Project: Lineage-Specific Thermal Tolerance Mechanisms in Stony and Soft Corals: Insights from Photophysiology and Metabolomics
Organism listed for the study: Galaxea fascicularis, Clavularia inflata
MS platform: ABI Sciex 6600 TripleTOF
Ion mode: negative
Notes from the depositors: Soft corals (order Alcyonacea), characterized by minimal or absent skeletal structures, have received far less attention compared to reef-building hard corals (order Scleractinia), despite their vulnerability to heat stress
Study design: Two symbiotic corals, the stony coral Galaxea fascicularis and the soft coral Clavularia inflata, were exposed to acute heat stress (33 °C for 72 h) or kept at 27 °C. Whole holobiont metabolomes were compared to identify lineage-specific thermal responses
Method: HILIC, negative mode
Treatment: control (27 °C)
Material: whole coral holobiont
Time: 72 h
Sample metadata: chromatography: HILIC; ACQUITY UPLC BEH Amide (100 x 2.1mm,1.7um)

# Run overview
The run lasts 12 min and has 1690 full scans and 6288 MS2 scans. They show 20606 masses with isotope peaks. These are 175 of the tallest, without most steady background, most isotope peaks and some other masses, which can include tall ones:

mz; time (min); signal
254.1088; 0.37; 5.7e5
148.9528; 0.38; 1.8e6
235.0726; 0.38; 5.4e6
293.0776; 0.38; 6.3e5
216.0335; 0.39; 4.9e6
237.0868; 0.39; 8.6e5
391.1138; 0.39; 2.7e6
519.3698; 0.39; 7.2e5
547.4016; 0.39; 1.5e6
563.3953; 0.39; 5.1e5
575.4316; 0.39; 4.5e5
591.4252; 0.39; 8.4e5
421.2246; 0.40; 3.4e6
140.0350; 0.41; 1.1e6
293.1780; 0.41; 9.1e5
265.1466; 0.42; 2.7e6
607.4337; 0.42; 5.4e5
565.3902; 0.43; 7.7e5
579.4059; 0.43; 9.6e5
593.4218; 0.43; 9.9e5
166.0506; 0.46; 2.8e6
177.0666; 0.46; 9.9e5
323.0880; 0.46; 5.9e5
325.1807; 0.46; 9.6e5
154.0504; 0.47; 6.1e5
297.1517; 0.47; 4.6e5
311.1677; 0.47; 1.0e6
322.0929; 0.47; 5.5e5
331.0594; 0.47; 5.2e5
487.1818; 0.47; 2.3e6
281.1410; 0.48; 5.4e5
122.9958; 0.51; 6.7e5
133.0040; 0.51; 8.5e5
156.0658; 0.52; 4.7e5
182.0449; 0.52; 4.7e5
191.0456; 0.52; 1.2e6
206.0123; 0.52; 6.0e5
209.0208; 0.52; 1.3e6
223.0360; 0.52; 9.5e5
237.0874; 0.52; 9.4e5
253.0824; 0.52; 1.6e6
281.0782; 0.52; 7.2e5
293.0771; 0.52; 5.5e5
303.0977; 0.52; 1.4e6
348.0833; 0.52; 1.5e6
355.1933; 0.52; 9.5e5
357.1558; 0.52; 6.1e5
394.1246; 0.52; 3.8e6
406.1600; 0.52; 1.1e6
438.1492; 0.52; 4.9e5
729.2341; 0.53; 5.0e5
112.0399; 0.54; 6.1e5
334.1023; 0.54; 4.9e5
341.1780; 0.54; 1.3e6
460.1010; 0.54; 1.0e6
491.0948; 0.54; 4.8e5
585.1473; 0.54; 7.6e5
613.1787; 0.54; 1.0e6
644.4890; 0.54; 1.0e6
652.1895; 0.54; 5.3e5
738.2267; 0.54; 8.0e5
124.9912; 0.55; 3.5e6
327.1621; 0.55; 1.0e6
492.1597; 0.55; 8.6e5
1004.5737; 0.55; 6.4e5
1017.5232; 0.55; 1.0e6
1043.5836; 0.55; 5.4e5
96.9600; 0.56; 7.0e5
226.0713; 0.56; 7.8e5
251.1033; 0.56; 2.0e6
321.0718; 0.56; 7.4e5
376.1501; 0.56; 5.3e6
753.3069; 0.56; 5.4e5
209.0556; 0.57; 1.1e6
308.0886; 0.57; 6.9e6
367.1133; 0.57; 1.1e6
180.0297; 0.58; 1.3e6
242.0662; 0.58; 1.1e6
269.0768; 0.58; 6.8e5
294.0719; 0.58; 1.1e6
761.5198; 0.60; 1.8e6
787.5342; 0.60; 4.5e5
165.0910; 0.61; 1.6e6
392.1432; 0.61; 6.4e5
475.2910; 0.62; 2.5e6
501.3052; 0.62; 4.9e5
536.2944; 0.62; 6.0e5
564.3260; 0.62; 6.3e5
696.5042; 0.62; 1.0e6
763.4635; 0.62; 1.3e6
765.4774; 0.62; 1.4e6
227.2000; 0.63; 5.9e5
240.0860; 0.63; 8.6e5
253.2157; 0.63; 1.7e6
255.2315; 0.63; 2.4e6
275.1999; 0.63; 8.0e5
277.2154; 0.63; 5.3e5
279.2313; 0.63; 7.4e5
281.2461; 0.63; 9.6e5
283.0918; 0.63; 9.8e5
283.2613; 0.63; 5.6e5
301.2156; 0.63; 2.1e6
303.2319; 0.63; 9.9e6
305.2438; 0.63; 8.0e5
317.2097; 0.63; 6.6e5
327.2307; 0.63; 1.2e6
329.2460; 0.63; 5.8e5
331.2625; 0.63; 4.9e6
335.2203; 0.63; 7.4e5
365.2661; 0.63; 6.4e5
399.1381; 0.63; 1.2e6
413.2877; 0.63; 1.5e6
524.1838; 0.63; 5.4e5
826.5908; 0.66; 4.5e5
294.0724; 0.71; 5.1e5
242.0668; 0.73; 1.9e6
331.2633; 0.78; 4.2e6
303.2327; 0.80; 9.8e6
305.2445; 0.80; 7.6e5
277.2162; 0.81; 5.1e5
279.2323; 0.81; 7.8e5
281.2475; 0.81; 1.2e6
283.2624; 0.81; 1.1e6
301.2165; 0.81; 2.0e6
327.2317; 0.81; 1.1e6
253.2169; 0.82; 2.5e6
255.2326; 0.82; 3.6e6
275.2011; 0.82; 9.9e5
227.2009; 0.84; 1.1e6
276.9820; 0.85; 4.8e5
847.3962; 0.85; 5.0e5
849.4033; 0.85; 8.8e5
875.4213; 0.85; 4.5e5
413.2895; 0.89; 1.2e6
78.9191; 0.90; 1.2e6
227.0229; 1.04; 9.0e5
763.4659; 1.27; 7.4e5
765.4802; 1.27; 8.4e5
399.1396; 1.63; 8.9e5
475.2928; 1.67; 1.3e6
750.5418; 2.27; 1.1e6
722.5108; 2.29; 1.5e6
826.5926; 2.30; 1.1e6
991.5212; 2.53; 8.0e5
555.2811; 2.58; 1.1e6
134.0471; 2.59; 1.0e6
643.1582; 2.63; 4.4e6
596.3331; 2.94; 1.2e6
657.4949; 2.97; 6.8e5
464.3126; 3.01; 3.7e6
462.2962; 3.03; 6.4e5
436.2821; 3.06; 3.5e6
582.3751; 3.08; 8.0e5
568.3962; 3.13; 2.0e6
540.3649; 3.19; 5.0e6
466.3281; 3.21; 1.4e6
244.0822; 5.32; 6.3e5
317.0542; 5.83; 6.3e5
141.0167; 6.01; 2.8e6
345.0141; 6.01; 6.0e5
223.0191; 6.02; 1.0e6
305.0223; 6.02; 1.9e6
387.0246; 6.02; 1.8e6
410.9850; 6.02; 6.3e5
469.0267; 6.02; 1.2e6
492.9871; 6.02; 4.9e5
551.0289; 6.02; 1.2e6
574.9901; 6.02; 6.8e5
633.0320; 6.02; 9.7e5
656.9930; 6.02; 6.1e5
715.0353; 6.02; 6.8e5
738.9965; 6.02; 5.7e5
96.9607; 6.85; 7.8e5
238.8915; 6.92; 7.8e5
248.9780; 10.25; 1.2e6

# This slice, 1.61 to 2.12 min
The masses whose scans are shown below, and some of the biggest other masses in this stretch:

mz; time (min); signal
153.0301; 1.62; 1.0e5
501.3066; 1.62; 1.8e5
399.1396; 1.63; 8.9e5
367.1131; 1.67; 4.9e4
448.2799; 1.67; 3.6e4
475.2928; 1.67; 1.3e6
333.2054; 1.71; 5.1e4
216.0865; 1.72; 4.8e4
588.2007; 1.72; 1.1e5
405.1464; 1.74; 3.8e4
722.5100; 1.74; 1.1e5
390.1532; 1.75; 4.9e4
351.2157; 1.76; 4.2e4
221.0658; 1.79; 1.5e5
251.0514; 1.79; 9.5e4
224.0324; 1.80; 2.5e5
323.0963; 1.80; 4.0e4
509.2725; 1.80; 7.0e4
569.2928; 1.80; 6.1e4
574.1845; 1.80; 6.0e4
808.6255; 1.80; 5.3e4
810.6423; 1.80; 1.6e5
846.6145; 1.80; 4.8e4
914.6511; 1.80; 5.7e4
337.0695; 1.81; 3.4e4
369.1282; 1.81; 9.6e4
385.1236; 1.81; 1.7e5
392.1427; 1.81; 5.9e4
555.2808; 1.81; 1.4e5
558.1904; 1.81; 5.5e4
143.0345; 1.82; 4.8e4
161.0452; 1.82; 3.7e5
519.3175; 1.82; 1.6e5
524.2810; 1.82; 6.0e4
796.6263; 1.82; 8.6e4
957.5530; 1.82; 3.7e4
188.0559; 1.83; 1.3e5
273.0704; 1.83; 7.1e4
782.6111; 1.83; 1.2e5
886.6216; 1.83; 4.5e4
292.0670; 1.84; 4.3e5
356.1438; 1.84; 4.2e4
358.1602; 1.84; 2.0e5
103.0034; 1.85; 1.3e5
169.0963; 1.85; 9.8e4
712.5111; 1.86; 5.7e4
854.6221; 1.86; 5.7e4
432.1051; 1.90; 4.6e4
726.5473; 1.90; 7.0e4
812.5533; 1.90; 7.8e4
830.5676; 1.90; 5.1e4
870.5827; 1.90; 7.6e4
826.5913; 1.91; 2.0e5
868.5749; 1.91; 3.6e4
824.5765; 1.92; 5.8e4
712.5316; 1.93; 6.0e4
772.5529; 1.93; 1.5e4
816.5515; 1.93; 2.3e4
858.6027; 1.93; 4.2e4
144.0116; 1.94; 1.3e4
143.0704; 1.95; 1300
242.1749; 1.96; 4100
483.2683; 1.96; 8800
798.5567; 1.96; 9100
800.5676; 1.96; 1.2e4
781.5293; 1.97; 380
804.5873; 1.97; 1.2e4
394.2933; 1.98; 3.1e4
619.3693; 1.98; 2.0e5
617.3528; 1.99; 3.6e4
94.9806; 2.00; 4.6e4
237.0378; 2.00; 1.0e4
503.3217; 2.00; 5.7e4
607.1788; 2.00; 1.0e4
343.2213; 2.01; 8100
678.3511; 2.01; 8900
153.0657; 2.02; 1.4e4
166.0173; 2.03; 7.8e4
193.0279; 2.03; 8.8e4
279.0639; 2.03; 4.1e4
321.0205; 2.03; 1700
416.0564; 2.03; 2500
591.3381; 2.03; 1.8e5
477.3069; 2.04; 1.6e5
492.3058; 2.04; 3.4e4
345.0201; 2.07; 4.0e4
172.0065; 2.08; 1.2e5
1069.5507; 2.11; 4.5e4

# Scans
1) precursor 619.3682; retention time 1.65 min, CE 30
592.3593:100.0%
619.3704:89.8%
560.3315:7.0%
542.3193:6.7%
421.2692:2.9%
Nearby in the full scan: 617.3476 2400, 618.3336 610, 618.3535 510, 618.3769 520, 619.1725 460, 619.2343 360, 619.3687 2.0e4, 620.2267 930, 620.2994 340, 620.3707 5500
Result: Precursor loses HCN to 592.3593. Formula candidates: C32H51N4O8-, score 0.08.

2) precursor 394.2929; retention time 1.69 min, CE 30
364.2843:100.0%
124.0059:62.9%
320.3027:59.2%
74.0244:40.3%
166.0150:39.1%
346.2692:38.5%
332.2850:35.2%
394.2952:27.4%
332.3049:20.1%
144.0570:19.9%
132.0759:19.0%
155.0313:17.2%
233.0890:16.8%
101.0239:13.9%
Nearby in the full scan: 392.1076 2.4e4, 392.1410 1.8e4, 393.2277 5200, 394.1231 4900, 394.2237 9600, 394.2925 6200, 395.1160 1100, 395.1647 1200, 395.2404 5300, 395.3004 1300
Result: Ion formula probably C23H40NO4-. This scan alone may not settle the call. The spectrum may be mixed.

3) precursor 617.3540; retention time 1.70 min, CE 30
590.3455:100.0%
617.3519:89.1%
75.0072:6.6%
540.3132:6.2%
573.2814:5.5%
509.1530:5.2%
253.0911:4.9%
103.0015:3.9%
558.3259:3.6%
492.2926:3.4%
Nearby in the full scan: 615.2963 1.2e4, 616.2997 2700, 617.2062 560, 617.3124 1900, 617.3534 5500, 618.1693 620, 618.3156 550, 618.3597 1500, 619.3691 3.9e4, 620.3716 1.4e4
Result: Precursor loses HCN to 590.3455. Fragments with one fitting formula: 75.0072 C2H3O3-.

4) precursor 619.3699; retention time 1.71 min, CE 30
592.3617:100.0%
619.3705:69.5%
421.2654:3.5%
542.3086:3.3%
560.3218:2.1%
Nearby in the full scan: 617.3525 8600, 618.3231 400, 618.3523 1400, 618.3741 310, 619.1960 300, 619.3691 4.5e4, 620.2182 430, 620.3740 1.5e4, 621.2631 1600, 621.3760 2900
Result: Precursor loses HCN to 592.3617. Formula candidates: C32H51N4O8-, score 0.10.

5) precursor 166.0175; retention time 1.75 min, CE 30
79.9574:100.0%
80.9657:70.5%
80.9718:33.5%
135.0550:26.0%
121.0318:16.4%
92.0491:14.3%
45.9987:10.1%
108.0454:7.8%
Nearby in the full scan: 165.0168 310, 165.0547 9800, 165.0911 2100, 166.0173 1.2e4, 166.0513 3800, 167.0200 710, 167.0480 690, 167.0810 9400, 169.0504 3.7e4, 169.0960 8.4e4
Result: C4H8NO4S-; most likely C4H9NO4S as [M-H]-. No structure assigned. Estimated probability 0.89.
Candidates for C4H9NO4S [M-H]-, with the chance of each: N-Acetyltaurine, CC(=O)NCCS(=O)(=O)O, p=0.11 | other, p=0.89
Annotated peaks: 80.9657 HO3S- (C4H7NO lost)

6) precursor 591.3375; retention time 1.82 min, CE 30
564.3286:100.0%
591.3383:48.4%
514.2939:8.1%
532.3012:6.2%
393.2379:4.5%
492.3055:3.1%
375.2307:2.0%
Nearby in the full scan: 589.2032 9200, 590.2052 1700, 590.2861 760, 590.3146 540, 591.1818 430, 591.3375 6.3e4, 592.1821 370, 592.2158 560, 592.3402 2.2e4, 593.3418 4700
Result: Precursor loses HCN to 564.3286. Formula candidates: C30H47N4O8-, score 0.09.

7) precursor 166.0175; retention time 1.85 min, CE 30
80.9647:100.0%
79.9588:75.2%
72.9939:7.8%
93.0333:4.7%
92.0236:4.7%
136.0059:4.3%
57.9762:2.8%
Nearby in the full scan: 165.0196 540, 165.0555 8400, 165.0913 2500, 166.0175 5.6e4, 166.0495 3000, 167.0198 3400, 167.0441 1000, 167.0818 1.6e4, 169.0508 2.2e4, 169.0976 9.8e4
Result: The ion is C4H8NO4S-. Estimated probability 1.00. Likely class: Organic sulfonic acids and derivatives.
Annotated peaks: 72.9939 C2HO3- (C2H7NOS lost) | 80.9647 HO3S- (C4H7NO lost) | 136.0059 C3H6NO3S- (CH2O lost)

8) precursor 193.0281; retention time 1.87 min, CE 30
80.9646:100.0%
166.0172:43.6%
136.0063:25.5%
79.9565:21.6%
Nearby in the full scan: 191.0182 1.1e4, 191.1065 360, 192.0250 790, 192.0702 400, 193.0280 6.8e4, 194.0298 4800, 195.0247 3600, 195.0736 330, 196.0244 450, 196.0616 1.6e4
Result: C5H9N2O4S-; most likely C5H10N2O4S as [M-H]-. No structure assigned. Estimated probability 0.99.
Annotated peaks: 80.9646 HO3S- | 136.0063 C3H6NO3S- (C2H3NO lost) | 166.0172 C4H8NO4S- (HCN lost)

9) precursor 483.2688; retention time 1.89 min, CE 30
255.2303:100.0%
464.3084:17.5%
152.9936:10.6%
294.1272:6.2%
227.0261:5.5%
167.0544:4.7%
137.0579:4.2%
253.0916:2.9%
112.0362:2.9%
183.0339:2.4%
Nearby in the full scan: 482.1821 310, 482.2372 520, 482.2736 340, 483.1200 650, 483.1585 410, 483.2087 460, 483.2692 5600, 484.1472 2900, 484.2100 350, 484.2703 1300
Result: Tentatively the lipid LPG 16:0 (C22H45O9P, [M-H]-). This scan alone may not settle the call. Estimated probability 0.53.
Annotated peaks: 167.0544 C5H11O6- | 255.2303 C16H31O2-

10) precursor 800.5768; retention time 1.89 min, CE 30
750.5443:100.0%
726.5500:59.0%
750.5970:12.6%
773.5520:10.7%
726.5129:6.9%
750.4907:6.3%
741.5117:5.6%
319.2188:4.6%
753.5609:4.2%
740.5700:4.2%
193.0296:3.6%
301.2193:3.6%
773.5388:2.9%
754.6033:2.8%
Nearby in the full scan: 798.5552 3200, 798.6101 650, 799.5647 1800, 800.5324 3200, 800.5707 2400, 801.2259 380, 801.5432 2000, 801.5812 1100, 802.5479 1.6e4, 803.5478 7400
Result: Ion formula probably C44H83NO9P-. Estimated probability 0.53. The spectrum may be mixed.
Annotated peaks: 726.5129 C40H73NO8P- (C4H10O lost) | 741.5117 C41H74O9P- (C3H9N lost)

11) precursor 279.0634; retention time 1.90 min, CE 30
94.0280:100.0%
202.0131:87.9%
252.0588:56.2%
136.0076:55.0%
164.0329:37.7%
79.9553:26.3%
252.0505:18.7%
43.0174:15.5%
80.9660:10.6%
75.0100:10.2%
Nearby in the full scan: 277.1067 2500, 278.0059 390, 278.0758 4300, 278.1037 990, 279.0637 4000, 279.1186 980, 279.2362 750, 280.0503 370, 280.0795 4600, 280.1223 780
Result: Ion formula probably C9H15N2O6S-. Estimated probability 0.76.
Annotated peaks: 43.0174 C2H3O- | 75.0100 C2H3O3- | 80.9660 HO3S- | 94.0280 C5H4NO- | 136.0076 C3H6NO3S-

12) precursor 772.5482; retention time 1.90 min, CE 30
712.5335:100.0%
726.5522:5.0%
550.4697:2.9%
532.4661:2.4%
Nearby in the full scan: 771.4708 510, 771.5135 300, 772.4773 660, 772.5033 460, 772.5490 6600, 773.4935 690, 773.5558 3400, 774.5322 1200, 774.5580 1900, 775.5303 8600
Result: Ion formula probably C42H78NO11-. Estimated probability 0.82.
Annotated peaks: 712.5335 C40H74NO9- (C2H4O2 lost) | 726.5522 C41H76NO9- (CH2O2 lost)

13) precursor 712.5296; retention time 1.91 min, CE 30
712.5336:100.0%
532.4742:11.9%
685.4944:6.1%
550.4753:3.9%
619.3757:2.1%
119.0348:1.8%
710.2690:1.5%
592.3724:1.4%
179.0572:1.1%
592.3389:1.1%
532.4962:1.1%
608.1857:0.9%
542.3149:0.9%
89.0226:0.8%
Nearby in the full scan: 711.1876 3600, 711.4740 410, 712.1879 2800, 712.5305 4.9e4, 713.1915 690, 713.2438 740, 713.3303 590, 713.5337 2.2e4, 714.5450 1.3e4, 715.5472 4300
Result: C40H74NO9-; most likely C40H75NO9 as [M-H]-. No structure assigned. Estimated probability 0.92. Likely class: Sphingolipids. This scan alone may not settle the call.
Annotated peaks: 89.0226 C3H5O3- | 119.0348 C4H7O4- | 179.0572 C6H11O6- | 532.4742 C34H62NO3- | 532.4962 C31H66NO5- | 712.5336 C40H74NO9- precursor

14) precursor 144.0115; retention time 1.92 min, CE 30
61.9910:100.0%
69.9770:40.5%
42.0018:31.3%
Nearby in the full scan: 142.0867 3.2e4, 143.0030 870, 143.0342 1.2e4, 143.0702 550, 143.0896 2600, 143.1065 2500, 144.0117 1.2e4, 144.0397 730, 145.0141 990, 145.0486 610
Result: Ion formula probably C5H6NO2S-. This ion alone may not settle the call. Some main peaks are unassigned, so the spectrum may be mixed.

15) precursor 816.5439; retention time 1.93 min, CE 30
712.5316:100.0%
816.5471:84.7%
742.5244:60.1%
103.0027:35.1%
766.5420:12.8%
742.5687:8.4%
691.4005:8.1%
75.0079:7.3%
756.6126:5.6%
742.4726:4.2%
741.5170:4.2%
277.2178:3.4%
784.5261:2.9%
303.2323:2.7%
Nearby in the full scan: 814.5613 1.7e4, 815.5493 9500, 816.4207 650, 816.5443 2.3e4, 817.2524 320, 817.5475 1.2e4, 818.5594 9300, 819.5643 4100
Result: Fragments with one fitting formula: 103.0027 C3H3O4-, 75.0079 C2H3O3-.

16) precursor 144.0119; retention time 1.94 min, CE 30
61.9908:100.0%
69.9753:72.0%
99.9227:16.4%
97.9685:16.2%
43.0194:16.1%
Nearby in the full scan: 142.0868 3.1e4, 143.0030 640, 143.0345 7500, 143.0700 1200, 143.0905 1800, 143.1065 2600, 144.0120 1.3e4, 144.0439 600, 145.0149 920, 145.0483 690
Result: The ion is C5H6NO2S-. This ion alone may not settle the call. Some main peaks are unassigned, so the spectrum may be mixed.

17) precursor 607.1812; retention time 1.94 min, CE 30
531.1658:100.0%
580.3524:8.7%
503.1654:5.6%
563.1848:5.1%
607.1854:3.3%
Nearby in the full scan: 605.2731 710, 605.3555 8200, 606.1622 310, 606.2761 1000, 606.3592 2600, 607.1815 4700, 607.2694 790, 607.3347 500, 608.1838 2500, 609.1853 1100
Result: Formula candidates: C32H31O12-, score 0.25.

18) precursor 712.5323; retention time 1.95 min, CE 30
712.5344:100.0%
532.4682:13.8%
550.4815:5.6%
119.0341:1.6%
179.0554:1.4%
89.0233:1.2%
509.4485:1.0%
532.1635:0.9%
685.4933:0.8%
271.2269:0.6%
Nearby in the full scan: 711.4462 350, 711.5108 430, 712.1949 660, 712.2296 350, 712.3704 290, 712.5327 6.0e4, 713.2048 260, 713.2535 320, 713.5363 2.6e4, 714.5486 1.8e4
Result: C40H74NO9-; most likely C40H75NO9 as [M-H]-. No structure assigned. Estimated probability 0.99. Likely class: Sphingolipids.
Annotated peaks: 89.0233 C3H5O3- | 119.0341 C4H7O4- | 179.0554 C6H11O6- | 271.2269 C16H31O3- | 532.4682 C34H62NO3- | 550.4815 C34H64NO4- | 712.5344 C40H74NO9- precursor

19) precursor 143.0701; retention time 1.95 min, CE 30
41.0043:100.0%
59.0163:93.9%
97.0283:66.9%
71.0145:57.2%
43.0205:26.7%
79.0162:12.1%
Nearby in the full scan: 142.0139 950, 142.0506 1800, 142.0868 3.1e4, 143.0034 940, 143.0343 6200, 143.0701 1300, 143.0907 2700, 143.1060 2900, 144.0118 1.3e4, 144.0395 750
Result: C7H11O3-; most likely C7H12O3 as [M-H]-. No structure assigned. Estimated probability 0.95.
Annotated peaks: 41.0043 C2HO- | 43.0205 C2H3O- | 71.0145 C3H3O2- (C4H8O lost) | 97.0283 C5H5O2- (C2H6O lost)

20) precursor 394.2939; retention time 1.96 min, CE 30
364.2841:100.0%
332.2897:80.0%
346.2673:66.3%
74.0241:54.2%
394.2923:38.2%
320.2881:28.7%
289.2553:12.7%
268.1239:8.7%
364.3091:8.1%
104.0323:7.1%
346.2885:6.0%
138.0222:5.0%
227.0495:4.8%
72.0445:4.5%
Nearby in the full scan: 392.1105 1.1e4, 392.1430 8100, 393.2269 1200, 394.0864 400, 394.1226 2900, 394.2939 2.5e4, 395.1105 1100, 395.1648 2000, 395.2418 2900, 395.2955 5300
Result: C23H40NO4-; most likely C23H41NO4 as [M-H]-. No structure assigned.

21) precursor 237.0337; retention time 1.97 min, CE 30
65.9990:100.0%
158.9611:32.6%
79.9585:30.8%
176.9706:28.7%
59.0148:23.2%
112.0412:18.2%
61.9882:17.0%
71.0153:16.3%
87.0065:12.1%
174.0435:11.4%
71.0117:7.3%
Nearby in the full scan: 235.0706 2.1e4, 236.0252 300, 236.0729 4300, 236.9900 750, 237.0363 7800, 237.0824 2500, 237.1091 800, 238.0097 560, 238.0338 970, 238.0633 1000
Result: Fragments with one fitting formula: 112.0412 C5H6NO2-, 71.0153 C3H3O2-, 59.0148 C2H3O2-.

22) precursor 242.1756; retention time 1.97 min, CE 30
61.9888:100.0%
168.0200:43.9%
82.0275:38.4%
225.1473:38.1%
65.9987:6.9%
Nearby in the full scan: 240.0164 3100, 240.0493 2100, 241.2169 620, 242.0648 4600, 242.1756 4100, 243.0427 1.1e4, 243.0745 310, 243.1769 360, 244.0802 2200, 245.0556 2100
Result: Ion formula probably C13H24NO3-. Estimated probability 0.79. The spectrum may be mixed.
Annotated peaks: 65.9987 C3NO- | 225.1473 C13H21O3- (NH3 lost)

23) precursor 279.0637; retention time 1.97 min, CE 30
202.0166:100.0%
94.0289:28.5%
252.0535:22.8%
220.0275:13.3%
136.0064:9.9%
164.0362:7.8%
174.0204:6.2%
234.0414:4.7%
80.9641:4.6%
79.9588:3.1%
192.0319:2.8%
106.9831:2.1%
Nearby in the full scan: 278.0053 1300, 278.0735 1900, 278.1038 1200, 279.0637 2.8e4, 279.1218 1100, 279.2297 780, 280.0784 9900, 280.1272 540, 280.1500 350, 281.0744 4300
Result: Ion formula probably C9H15N2O6S-. Estimated probability 0.76.
Annotated peaks: 80.9641 HO3S- | 94.0289 C5H4NO- | 136.0064 C3H6NO3S- | 164.0362 C8H6NO3- | 202.0166 C7H8NO4S- (C2H7NO2 lost) | 220.0275 C7H10NO5S- (C2H5NO lost) | 234.0414 C8H12NO5S- (CH3NO lost) | 252.0535 C8H14NO6S- (HCN lost)

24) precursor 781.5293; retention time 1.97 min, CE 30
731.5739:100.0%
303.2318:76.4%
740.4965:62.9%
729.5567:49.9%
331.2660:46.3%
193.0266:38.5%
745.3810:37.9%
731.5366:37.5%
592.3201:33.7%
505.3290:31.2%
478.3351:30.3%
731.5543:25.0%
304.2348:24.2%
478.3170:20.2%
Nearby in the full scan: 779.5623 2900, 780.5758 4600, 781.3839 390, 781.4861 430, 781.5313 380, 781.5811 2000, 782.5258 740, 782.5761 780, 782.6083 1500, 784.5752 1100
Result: Ion formula probably C44H76O9P-. The selected precursor is its M+2 isotope peak. The spectrum may be mixed.

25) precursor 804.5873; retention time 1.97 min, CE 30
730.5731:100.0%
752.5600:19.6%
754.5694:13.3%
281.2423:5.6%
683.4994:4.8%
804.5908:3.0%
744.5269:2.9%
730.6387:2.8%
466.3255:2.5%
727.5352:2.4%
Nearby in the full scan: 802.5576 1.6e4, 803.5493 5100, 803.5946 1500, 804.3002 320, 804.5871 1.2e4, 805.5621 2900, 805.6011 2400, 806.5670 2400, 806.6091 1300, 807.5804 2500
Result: Ion formula probably C47H83NO7P-. This ion alone may not settle the call.

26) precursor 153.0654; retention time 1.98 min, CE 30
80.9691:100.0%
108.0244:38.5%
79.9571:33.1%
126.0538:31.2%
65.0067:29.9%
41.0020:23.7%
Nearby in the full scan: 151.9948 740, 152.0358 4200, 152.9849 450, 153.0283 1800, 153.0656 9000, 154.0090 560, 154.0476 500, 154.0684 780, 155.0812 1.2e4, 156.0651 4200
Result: Ion formula probably C7H9N2O2-. This scan alone may not settle the call. Some main peaks are unassigned, so the spectrum may be mixed.

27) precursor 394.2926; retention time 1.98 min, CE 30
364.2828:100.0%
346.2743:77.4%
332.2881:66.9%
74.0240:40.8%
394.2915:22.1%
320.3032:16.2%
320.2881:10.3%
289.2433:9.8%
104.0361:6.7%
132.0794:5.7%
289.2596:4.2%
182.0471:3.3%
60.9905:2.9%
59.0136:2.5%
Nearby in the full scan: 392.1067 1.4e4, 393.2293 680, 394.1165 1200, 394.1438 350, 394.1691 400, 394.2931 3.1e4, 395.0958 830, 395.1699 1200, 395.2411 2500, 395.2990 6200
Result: C23H40NO4-; most likely C23H41NO4 as [M-H]-. No structure assigned. Estimated probability 0.94. Likely class: Carboxylic acids and derivatives.
Annotated peaks: 74.0240 C2H4NO2- | 104.0361 C3H6NO3- | 346.2743 C22H36NO2- (CH4O2 lost) | 364.2828 C22H38NO3- (CH2O lost) | 394.2915 C23H40NO4- precursor

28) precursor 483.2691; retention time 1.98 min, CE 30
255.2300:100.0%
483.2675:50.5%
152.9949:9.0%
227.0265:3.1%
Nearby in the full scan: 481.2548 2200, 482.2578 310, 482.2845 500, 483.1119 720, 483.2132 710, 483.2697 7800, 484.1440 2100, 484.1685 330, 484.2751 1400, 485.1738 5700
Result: Level 3: LPG 16:0 | C22H45O9P | [M-H]-.
Annotated peaks: 152.9949 C3H6O5P- | 255.2300 C16H31O2- | 483.2675 C22H44O9P- precursor

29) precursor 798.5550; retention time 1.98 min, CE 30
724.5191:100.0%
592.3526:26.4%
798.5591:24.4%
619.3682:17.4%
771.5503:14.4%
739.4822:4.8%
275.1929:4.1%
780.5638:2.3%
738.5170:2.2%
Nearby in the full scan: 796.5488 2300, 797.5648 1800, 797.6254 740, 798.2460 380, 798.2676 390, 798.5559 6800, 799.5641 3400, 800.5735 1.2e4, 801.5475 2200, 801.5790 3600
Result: Ion formula probably C44H81NO9P-. Estimated probability 0.89. Likely class: Glycerophospholipids. This scan alone may not settle the call.
Annotated peaks: 724.5191 C41H75NO7P- (C3H6O2 lost) | 771.5503 C43H80O9P- (HCN lost) | 798.5591 C44H81NO9P- precursor

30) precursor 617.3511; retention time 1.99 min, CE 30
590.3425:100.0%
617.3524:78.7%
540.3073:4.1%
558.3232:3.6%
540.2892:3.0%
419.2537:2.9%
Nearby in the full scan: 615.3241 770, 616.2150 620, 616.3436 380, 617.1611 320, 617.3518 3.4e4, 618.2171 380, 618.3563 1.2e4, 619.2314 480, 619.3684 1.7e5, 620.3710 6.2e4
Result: Precursor loses HCN to 590.3425.

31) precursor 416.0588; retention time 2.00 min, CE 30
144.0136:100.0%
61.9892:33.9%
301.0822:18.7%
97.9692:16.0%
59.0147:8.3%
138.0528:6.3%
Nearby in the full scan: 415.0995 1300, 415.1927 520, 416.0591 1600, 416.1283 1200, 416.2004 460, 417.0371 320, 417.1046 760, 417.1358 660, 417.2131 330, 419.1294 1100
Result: Fragments with one fitting formula: 59.0147 C2H3O2-. Formula candidates: C15H18N3O7S2-, score 0.10. The spectrum may be mixed.

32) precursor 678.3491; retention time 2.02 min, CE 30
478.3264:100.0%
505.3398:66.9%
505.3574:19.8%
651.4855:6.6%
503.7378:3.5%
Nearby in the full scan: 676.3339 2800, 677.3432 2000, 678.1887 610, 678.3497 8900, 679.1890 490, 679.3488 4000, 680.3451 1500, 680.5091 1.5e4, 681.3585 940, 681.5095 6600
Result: Formula candidates: C35H52NO12-, score 0.31; C32H56NO12S-, score 0.12.

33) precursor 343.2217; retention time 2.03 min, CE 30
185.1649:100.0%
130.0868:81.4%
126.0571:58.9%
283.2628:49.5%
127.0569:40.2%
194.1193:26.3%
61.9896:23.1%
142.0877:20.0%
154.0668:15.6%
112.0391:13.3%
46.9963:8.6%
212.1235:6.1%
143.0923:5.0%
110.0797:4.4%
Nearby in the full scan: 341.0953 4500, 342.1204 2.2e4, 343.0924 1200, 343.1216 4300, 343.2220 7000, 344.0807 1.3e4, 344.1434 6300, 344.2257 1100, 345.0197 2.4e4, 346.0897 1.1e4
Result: Formula candidates: C17H31N2O5-, score 0.59. If C17H31N2O5-: fragments: 194.1193 C11H16NO2-, 185.1649 C10H21N2O-, 154.0668 C11H8N-, 142.0877 C7H12NO2-, 130.0868 C6H12NO2-, 127.0569 C10H7-, 126.0571 C6H8NO2-, 112.0391 C5H6NO2-.

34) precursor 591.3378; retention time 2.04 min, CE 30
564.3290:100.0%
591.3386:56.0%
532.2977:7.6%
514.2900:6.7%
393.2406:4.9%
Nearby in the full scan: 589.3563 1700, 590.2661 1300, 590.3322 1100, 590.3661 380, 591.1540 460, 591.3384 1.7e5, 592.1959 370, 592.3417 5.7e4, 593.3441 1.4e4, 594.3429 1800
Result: Precursor loses HCN to 564.3290. Formula candidates: C30H47N4O8-, score 0.09.

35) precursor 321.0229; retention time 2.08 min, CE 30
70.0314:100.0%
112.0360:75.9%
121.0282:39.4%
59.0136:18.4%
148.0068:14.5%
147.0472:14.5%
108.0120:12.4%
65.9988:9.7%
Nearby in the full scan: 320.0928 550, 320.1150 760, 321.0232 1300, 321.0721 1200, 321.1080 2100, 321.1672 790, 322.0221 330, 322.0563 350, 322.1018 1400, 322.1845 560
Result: Fragments with one fitting formula: 70.0314 C3H4NO-, 59.0136 C2H3O2-. The spectrum may be mixed.

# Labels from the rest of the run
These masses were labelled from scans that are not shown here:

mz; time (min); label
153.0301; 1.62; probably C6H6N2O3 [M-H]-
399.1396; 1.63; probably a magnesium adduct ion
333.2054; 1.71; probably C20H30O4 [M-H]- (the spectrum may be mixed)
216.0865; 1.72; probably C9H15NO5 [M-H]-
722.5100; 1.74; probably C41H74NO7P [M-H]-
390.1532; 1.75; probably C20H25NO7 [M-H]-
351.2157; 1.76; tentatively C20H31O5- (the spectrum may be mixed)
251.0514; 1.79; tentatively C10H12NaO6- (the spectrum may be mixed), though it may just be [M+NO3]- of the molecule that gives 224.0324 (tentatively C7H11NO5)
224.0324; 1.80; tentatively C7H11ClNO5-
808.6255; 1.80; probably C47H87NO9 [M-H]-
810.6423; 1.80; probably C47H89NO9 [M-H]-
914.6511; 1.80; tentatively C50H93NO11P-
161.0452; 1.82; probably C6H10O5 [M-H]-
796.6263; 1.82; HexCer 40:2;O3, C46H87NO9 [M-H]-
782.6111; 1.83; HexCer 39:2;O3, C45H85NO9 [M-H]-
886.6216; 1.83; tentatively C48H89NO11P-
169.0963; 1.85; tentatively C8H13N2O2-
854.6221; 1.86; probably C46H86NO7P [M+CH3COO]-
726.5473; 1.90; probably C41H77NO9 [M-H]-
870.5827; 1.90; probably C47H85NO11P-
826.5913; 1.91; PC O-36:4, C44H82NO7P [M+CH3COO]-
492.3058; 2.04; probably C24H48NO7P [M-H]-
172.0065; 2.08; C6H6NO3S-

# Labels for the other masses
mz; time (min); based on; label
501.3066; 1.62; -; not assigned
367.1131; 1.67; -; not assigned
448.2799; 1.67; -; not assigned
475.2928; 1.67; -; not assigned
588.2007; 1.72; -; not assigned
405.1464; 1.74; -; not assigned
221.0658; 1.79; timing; probably [M+CH3COO]- of the molecule that gives 161.0452 (C6H10O5)
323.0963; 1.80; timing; probably [2M-H]- of the molecule that gives 161.0452 (C6H10O5)
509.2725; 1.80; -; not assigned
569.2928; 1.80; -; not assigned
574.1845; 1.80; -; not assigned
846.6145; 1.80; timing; probably [M+Cl]- of the molecule that gives 810.6423 (C47H89NO9)
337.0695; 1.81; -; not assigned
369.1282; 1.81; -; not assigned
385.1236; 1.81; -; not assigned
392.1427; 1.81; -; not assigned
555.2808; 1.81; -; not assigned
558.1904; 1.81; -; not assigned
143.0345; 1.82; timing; probably [M-H-H2O]- of the molecule that gives 161.0452 (C6H10O5)
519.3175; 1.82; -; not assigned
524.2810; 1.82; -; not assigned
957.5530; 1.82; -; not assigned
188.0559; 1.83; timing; probably [M-H]- of the molecule that gives 224.0324 (tentatively C7H11NO5)
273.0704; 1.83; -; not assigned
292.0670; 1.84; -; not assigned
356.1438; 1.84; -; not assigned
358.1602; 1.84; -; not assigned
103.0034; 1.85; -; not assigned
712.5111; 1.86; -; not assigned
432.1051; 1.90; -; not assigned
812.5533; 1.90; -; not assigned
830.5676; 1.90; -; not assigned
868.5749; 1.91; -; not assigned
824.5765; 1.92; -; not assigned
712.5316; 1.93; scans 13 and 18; probably C40H75NO9 [M-H]-
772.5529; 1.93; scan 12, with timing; probably [M+CH3COO]- of the molecule that gives 712.5316 (C40H75NO9)
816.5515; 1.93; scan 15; not assigned
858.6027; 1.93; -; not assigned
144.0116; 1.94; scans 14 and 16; tentatively C5H6NO2S- (the spectrum may be mixed)
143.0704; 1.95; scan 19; probably C7H12O3 [M-H]-
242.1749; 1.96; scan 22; tentatively C13H24NO3- (the spectrum may be mixed)
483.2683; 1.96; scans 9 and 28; LPG 16:0, C22H45O9P [M-H]-
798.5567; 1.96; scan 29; tentatively C44H81NO9P-
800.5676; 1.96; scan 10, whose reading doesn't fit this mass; not assigned
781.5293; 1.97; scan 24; perhaps an isotope peak of C44H76O9P-
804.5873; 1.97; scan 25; tentatively C47H83NO7P-
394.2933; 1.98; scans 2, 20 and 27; probably C23H41NO4 [M-H]-
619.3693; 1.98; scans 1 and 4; not assigned
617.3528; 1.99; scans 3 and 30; not assigned
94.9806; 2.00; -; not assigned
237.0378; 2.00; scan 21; not assigned
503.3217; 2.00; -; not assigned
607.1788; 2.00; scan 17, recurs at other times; not assigned (perhaps background, or a peak's tail)
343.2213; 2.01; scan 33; not assigned
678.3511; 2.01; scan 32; not assigned
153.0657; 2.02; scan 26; tentatively C7H9N2O2- (the spectrum may be mixed)
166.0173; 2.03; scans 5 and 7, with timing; C4H8NO4S-, probably an in-source fragment of the molecule that gives 193.0279 (C5H10N2O4S)
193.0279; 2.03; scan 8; probably C5H10N2O4S [M-H]-
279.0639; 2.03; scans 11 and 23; tentatively C9H15N2O6S-
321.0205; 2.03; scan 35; not assigned
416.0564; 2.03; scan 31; not assigned
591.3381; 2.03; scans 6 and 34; not assigned
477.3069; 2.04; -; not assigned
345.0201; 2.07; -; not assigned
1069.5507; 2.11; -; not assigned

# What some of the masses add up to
- At 1.80 min, 2 masses probably come from one molecule, C47H89NO9: 810.6423 [M-H]- and 846.6145 [M+Cl]-.
- At 1.80 min, 2 masses probably come from one molecule, C7H11NO5: 224.0324 [M+Cl]- and 188.0559 [M-H]-.
- At 1.82 min, 4 masses probably come from one molecule, C6H10O5: 161.0452 [M-H]-, 221.0658 [M+CH3COO]-, 143.0345 [M-H-H2O]- and 323.0963 [2M-H]-.
- At 1.93 min, 2 masses probably come from one molecule, C40H75NO9: 712.5316 [M-H]- and 772.5529 [M+CH3COO]-.
- At 2.03 min, 2 masses probably come from one molecule, C5H10N2O4S: 193.0279 [M-H]- and 166.0173 fragment.